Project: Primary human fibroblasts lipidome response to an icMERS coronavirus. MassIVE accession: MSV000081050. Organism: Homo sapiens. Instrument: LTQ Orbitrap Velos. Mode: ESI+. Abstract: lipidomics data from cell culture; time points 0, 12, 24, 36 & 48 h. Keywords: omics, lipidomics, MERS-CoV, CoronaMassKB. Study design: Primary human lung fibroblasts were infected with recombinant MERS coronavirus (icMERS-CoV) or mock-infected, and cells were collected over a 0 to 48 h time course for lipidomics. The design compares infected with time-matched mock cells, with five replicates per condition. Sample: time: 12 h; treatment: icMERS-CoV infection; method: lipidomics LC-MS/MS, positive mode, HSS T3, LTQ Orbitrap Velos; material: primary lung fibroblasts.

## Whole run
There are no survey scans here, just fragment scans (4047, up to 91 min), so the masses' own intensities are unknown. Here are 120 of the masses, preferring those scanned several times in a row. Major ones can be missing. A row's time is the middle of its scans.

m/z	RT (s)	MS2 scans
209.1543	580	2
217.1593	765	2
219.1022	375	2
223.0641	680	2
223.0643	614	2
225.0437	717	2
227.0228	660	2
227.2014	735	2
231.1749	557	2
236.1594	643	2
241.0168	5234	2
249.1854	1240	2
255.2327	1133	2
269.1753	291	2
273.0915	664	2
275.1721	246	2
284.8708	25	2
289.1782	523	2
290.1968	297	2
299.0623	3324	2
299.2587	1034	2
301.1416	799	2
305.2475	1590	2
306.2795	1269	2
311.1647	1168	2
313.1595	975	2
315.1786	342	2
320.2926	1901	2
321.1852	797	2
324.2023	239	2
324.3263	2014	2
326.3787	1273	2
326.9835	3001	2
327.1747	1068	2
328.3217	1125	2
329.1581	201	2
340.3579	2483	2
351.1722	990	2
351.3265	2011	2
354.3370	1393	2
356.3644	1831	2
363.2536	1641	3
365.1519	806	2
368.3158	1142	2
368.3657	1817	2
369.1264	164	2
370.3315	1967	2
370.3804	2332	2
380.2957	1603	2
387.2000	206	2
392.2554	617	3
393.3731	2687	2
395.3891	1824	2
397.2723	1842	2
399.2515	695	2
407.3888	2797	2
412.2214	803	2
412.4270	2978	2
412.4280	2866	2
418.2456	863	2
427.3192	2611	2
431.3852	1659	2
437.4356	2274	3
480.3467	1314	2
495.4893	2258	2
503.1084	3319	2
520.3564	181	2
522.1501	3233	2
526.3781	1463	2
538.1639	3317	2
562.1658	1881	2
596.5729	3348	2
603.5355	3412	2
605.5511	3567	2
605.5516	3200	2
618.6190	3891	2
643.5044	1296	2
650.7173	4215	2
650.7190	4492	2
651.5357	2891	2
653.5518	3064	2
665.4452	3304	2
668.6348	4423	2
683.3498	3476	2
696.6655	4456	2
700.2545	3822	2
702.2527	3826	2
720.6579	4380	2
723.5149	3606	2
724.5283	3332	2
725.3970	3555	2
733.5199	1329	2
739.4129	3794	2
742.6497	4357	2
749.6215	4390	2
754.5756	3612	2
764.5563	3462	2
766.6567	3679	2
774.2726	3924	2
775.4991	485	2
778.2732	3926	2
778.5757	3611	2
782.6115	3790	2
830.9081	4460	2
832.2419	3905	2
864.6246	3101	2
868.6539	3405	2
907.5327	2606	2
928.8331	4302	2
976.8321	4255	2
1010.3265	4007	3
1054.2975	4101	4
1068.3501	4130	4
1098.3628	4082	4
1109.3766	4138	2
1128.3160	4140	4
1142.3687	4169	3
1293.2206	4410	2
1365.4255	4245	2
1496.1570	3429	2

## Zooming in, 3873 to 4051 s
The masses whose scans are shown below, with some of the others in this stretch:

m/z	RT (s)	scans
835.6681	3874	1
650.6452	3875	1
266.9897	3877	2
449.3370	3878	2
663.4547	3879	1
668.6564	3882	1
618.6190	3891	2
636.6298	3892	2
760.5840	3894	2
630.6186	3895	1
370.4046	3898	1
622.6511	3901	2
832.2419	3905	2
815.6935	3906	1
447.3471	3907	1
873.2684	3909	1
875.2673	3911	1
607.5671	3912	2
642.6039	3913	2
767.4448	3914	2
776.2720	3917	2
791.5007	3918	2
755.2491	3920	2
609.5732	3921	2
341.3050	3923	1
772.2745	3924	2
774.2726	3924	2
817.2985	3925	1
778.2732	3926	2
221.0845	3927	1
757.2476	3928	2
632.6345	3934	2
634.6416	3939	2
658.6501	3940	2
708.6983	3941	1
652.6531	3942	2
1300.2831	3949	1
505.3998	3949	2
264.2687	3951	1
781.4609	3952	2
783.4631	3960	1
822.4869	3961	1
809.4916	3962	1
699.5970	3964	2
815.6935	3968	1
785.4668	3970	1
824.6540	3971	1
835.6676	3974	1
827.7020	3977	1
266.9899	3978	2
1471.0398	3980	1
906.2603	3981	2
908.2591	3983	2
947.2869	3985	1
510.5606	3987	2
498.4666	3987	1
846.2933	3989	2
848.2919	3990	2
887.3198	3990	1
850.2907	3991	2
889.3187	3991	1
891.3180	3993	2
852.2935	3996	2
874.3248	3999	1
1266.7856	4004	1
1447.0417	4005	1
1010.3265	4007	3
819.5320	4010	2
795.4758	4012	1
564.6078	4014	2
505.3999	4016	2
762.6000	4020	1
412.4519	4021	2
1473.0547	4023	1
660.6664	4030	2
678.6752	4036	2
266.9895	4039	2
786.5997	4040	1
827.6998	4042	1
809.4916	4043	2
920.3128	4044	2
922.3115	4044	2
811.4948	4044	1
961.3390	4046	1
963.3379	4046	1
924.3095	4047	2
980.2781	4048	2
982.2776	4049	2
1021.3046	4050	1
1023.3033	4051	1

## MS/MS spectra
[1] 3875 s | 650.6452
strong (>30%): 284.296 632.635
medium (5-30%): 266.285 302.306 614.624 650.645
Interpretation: A weak lead: Cer 42:1;O2, C42H83NO3, [M+H]+. (p = 0.67).
Peaks: m/z 650.645 C42H84NO3+ precursor; m/z 632.635 C42H82NO2+ (H2O lost); m/z 614.624 C42H80NO+ (2 H2O lost); m/z 302.306 C18H40NO2+; m/z 284.296 C18H38NO+; m/z 266.285 C18H36N+

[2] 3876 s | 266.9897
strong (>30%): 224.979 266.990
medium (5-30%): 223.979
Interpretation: Likely inorganic or metal-containing ion. (p = 0.80)

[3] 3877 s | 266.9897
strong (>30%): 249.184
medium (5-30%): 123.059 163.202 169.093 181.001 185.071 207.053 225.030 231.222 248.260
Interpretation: Likely inorganic or metal-containing ion. This scan alone may not settle the call. (p = 0.78)

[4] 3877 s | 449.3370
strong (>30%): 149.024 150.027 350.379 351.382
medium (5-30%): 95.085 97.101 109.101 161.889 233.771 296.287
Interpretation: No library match. Formula: undetermined. Low-mass fragments fit 109.101 C8H13+, 97.101 C7H13+, 95.085 C7H11+.

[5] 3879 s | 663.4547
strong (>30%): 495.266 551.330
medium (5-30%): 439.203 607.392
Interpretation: [M+H]+ of C42H63O4P, probably Tris(2,4-di-tert-butylphenyl)phosphate, CC(C)(C)c1ccc(OP(=O)(Oc2ccc(C(C)(C)C)cc2C(C)(C)C)Oc2ccc(C(C)(C)C)cc2C(C)(C)C)c(C(C)(C)C)c1. (p = 0.80). Likely class: Organic phosphoric acids and derivatives.
Candidates for C42H63O4P [M+H]+, with the chance of each: Tris(2,4-di-tert-butylphenyl)phosphate, CC(C)(C)c1ccc(OP(=O)(Oc2ccc(C(C)(C)C)cc2C(C)(C)C)Oc2ccc(C(C)(C)C)cc2C(C)(C)C)c(C(C)(C)C)c1 (80%); tris(3,5-ditert-butylphenyl) phosphate, CC(C)(C)c1cc(OP(=O)(Oc2cc(C(C)(C)C)cc(C(C)(C)C)c2)Oc2cc(C(C)(C)C)cc(C(C)(C)C)c2)cc(C(C)(C)C)c1 (4%); not listed (16%)
Peaks: m/z 607.392 C38H56O4P+ (C4H8 lost); m/z 551.330 C34H48O4P+ (C8H16 lost); m/z 495.266 C30H40O4P+ (C12H24 lost); m/z 439.203 C26H32O4P+

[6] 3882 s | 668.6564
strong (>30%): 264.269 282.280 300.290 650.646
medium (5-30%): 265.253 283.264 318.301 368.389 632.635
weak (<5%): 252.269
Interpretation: Likely the lipid Cer 42:0;O3 (C42H85NO4, [M+H]+). (p = 0.72).
Peaks: m/z 650.646 C42H84NO3+ (H2O lost); m/z 632.635 C42H82NO2+ (2 H2O lost); m/z 368.389 C24H50NO+; m/z 318.301 C18H40NO3+; m/z 300.290 C18H38NO2+; m/z 283.264 C18H35O2+; m/z 282.280 C18H36NO+; m/z 265.253 C18H33O+; m/z 264.269 C18H34N+; m/z 252.269 C17H34N+

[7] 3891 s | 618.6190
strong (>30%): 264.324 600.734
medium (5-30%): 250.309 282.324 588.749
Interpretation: Composition C41H80NO2+; not identified further. This scan alone may not settle the call. Some main peaks are unassigned, so the spectrum may be mixed.

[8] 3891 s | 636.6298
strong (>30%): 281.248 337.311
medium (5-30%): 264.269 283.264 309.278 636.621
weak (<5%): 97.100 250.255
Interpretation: Likely the lipid Cer 41:1;O2 (C41H81NO3, [M+H]+). (p = 0.86).
Peaks: m/z 337.311 C22H41O2+; m/z 309.278 C20H37O2+; m/z 283.264 C18H35O2+; m/z 281.248 C18H33O2+; m/z 264.269 C18H34N+; m/z 97.100 C7H13+

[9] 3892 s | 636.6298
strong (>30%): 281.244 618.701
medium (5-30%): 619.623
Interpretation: Composition C41H82NO3+; not identified further. Some main peaks are unassigned, so the spectrum may be mixed.

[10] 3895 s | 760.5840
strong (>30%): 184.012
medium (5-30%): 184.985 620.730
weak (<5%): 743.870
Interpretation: Composition C42H83NO8P+; not identified further. This scan alone may not settle the call.

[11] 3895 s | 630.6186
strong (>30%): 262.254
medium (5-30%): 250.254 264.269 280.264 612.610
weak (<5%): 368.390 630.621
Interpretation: A weak lead: Cer 42:2;O2, C42H81NO3, [M+H-H2O]+. (p = 0.65).
Peaks: m/z 630.621 C42H80NO2+ precursor; m/z 612.610 C42H78NO+ (H2O lost); m/z 368.390 C24H50NO+; m/z 280.264 C18H34NO+; m/z 264.269 C18H34N+; m/z 262.254 C18H32N+; m/z 250.254 C17H32N+

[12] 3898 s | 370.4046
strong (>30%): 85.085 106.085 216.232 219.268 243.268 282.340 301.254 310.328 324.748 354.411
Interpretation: Tentative composition C24H52NO+. Some main peaks are unassigned, so the spectrum may be mixed.

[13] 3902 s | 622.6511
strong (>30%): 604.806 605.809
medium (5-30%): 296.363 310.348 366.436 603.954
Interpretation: Composition C41H84NO2+; not identified further. This scan alone may not settle the call.

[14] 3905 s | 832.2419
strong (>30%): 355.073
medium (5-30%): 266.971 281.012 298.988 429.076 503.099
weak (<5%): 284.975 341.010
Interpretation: Likely siloxane background ion. This scan alone may not settle the call. (p = 0.93)

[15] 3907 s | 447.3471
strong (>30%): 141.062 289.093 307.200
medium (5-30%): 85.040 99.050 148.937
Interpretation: Tentative composition C28H47O4+. This scan alone may not settle the call. Some main peaks are unassigned, so the spectrum may be mixed.

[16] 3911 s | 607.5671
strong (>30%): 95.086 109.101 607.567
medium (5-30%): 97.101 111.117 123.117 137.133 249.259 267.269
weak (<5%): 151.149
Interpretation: Composition C39H75O4+; not identified further. (p = 1.00). Likely class: Glycerolipids.
Peaks: m/z 607.567 C39H75O4+ precursor; m/z 267.269 C18H35O+; m/z 249.259 C18H33+; m/z 151.149 C11H19+; m/z 137.133 C10H17+; m/z 123.117 C9H15+; m/z 111.117 C8H15+; m/z 109.101 C8H13+; m/z 97.101 C7H13+; m/z 95.086 C7H11+

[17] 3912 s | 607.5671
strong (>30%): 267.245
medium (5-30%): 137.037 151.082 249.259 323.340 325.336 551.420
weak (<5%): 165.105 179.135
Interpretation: Composition C39H75O4+; not identified further. This scan alone may not settle the call.

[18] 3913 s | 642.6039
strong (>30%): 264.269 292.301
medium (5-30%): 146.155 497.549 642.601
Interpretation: Likely the lipid Cer 39:0;O4 (C39H79NO5, [M+H]+). (p = 0.84).
Peaks: m/z 642.601 C39H80NO5+ precursor; m/z 292.301 C20H38N+; m/z 264.269 C18H34N+; m/z 146.155 C8H20NO+

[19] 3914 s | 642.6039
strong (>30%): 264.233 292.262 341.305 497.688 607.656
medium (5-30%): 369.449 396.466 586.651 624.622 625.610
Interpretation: Composition C39H80NO5+; not identified further.

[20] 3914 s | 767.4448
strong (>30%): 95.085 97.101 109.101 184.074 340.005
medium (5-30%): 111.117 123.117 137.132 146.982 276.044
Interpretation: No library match. Formula: undetermined. Low-mass fragments fit 137.132 C10H17+, 123.117 C9H15+, 111.117 C8H15+, 109.101 C8H13+, 97.101 C7H13+, 95.085 C7H11+.

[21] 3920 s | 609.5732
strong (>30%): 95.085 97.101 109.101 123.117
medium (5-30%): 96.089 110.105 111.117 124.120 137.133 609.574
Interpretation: Tentative composition C39H75O4+. What was isolated is the M+2 isotope of that ion. (p = 0.74)

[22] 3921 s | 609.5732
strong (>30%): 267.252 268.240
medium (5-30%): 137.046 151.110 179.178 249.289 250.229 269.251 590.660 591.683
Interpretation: Tentative composition C39H75O4+. What was isolated is the M+2 isotope of that ion.

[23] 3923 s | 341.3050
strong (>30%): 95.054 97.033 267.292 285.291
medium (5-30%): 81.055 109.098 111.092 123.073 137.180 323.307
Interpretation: Composition C21H41O3+; not identified further. This scan alone may not settle the call. Some main peaks are unassigned, so the spectrum may be mixed.

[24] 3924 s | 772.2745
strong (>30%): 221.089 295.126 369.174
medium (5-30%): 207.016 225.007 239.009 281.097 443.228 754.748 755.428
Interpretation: Likely siloxane background ion. This scan alone may not settle the call. (p = 0.93)

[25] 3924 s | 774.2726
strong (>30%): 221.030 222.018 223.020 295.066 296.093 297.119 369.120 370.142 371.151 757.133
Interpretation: Likely siloxane background ion. This scan alone may not settle the call. (p = 0.93)

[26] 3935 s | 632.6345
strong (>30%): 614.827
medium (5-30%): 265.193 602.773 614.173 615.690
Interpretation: Likely inorganic or metal-containing ion. (p = 0.65)

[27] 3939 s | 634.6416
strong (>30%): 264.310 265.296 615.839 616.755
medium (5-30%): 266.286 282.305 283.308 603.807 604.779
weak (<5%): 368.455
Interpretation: Likely inorganic or metal-containing ion. (p = 0.80)

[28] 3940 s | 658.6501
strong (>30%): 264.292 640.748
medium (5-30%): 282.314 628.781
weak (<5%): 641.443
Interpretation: Composition C44H84NO2+; not identified further. This scan alone may not settle the call. Some main peaks are unassigned, so the spectrum may be mixed.

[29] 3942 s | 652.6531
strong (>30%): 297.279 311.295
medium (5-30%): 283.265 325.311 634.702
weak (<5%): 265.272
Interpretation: Tentative composition C42H84NO3+. What was isolated is the M+2 isotope of that ion. (p = 0.50)

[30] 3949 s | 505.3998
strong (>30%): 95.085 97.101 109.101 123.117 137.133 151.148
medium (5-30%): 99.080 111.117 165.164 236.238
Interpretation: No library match. Candidate ion formulas, none certain: C30H53N2O4+ 0.67. Top candidate: [M+H]+ of C30H52N2O4. If C30H53N2O4+: assigned ions: 236.238 C16H30N+, 165.164 C12H21+, 151.148 C11H19+, 137.133 C10H17+, 123.117 C9H15+, 111.117 C8H15+, 109.101 C8H13+, 99.080 C6H11O+, 97.101 C7H13+, 95.085 C7H11+.

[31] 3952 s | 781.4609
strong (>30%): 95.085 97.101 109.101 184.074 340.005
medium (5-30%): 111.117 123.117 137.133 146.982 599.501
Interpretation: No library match. Formula: undetermined. Low-mass fragments fit 137.133 C10H17+, 123.117 C9H15+, 111.117 C8H15+, 109.101 C8H13+, 97.101 C7H13+, 95.085 C7H11+.

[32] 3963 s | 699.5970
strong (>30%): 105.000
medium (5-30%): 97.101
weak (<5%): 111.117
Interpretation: Tentative composition C42H83O5S+. (p = 0.58).
Candidates for C42H82O5S [M+H]+, with the chance of each: octadecyl 3-(3-octadecoxy-3-oxopropyl)sulfinylpropanoate, CCCCCCCCCCCCCCCCCCOC(=O)CCS(=O)CCC(=O)OCCCCCCCCCCCCCCCCCC (23%); CC(C)CCCCCCCCCCCCCCCOC(=O)CC[S+]([O-])CCC(=O)OCCCCCCCCCCCCCCCC(C)C (in silico) (3%); not listed (74%)
Peaks: m/z 111.117 C8H15+; m/z 105.000 C3H5O2S+; m/z 97.101 C7H13+

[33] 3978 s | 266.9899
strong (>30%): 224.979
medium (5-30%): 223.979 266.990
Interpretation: Likely inorganic or metal-containing ion. (p = 0.80)

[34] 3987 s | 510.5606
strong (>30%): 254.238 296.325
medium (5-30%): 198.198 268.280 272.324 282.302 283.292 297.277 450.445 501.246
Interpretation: Composition C34H72NO+; not identified further. This scan alone may not settle the call. Some main peaks are unassigned, so the spectrum may be mixed.

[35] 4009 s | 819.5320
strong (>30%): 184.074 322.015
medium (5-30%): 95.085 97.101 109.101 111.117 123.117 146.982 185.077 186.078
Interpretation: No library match. Formula: undetermined. Low-mass fragments fit 123.117 C9H15+, 111.117 C8H15+, 109.101 C8H13+, 97.101 C7H13+, 95.085 C7H11+.

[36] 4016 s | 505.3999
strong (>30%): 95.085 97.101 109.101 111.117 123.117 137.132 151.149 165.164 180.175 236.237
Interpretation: Tentative composition C30H53N2O4+. This scan alone may not settle the call. (p = 0.79).
Peaks: m/z 236.237 C16H30N+; m/z 180.175 C12H22N+; m/z 165.164 C12H21+; m/z 137.132 C10H17+; m/z 123.117 C9H15+; m/z 111.117 C8H15+; m/z 109.101 C8H13+; m/z 97.101 C7H13+; m/z 95.085 C7H11+

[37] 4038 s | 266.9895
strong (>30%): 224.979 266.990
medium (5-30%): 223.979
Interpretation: Likely inorganic or metal-containing ion. (p = 0.80)

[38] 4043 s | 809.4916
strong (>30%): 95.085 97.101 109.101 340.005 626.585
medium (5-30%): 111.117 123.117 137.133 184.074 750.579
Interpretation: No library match. Formula: undetermined. Low-mass fragments fit 137.133 C10H17+, 123.117 C9H15+, 111.117 C8H15+, 109.101 C8H13+, 97.101 C7H13+, 95.085 C7H11+.

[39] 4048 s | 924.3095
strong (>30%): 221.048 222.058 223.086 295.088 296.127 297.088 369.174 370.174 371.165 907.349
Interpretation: Likely siloxane background ion. This scan alone may not settle the call. (p = 0.93)

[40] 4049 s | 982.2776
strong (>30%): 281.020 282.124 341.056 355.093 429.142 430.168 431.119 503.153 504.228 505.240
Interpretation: Likely siloxane background ion. This scan alone may not settle the call. (p = 0.93)

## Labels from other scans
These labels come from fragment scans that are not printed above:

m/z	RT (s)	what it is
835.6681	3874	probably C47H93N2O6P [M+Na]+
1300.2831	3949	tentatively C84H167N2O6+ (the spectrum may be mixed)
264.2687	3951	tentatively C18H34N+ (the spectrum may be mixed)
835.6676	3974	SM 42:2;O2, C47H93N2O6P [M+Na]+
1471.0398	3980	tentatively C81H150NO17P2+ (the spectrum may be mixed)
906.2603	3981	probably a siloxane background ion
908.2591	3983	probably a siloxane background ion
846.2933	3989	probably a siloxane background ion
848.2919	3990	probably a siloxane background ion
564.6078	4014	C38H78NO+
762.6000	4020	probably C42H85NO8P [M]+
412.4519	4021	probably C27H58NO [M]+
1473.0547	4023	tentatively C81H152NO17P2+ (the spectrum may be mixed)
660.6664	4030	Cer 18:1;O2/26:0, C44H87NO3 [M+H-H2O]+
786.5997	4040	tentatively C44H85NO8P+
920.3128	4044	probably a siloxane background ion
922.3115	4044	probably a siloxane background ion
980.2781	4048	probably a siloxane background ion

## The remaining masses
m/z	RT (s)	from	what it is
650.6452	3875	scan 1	tentatively Cer 42:1;O2, C42H83NO3 [M+H]+
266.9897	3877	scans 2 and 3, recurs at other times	probably an inorganic or metal-containing ion (perhaps background, or a peak's tail)
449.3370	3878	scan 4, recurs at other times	unassigned (perhaps background, or a peak's tail)
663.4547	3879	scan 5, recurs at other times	likely Tris(2,4-di-tert-butylphenyl)phosphate, C42H63O4P [M+H]+, usually a lab contaminant (perhaps background, or a peak's tail)
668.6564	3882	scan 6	likely Cer 42:0;O3, C42H85NO4 [M+H]+
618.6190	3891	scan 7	probably C41H80NO2+ (the spectrum may be mixed)
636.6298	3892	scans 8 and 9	likely Cer 41:1;O2, C41H81NO3 [M+H]+
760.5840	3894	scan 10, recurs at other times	probably C42H83NO8P+ (perhaps background, or a peak's tail)
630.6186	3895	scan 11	tentatively Cer 42:2;O2, C42H81NO3 [M+H-H2O]+
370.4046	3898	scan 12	tentatively C24H52NO+ (the spectrum may be mixed)
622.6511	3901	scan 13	probably C41H84NO2+
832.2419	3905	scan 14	probably a siloxane background ion
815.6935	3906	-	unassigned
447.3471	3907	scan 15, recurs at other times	tentatively C28H47O4+ (the spectrum may be mixed) (perhaps background, or a peak's tail)
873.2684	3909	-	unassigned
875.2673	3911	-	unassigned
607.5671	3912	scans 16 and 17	C39H75O4+
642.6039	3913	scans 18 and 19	likely Cer 39:0;O4, C39H79NO5 [M+H]+
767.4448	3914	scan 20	unassigned
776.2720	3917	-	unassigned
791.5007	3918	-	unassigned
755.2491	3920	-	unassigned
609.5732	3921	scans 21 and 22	perhaps an isotope peak of C39H75O4+
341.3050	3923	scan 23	probably C21H41O3+ (the spectrum may be mixed)
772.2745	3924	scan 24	probably a siloxane background ion
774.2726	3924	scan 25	probably a siloxane background ion
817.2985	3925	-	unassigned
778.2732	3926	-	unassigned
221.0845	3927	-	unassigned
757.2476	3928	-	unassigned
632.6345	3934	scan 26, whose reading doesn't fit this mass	unassigned
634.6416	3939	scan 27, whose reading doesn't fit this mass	unassigned
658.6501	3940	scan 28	probably C44H84NO2+ (the spectrum may be mixed)
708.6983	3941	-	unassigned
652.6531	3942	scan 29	perhaps an isotope peak of C42H84NO3+
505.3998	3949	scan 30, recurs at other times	unassigned (perhaps background, or a peak's tail)
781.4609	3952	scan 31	unassigned
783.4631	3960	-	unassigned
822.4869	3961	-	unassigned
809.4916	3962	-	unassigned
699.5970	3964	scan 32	tentatively C42H83O5S+
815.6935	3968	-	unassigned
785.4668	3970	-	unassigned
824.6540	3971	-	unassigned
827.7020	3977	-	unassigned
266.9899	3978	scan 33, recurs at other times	probably an inorganic or metal-containing ion (perhaps background, or a peak's tail)
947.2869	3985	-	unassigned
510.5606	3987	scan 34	probably C34H72NO+ (the spectrum may be mixed)
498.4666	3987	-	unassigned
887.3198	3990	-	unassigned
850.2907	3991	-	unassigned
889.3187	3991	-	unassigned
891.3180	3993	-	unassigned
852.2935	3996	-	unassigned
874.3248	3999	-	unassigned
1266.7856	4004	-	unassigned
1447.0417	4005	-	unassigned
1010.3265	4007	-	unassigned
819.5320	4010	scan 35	unassigned
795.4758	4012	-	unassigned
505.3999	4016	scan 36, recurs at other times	tentatively C30H53N2O4+ (perhaps background, or a peak's tail)
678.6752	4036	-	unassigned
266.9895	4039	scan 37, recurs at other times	probably an inorganic or metal-containing ion (perhaps background, or a peak's tail)
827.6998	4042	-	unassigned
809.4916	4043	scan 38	unassigned
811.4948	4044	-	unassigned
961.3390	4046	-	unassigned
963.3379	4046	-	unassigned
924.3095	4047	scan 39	probably a siloxane background ion
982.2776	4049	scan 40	probably a siloxane background ion
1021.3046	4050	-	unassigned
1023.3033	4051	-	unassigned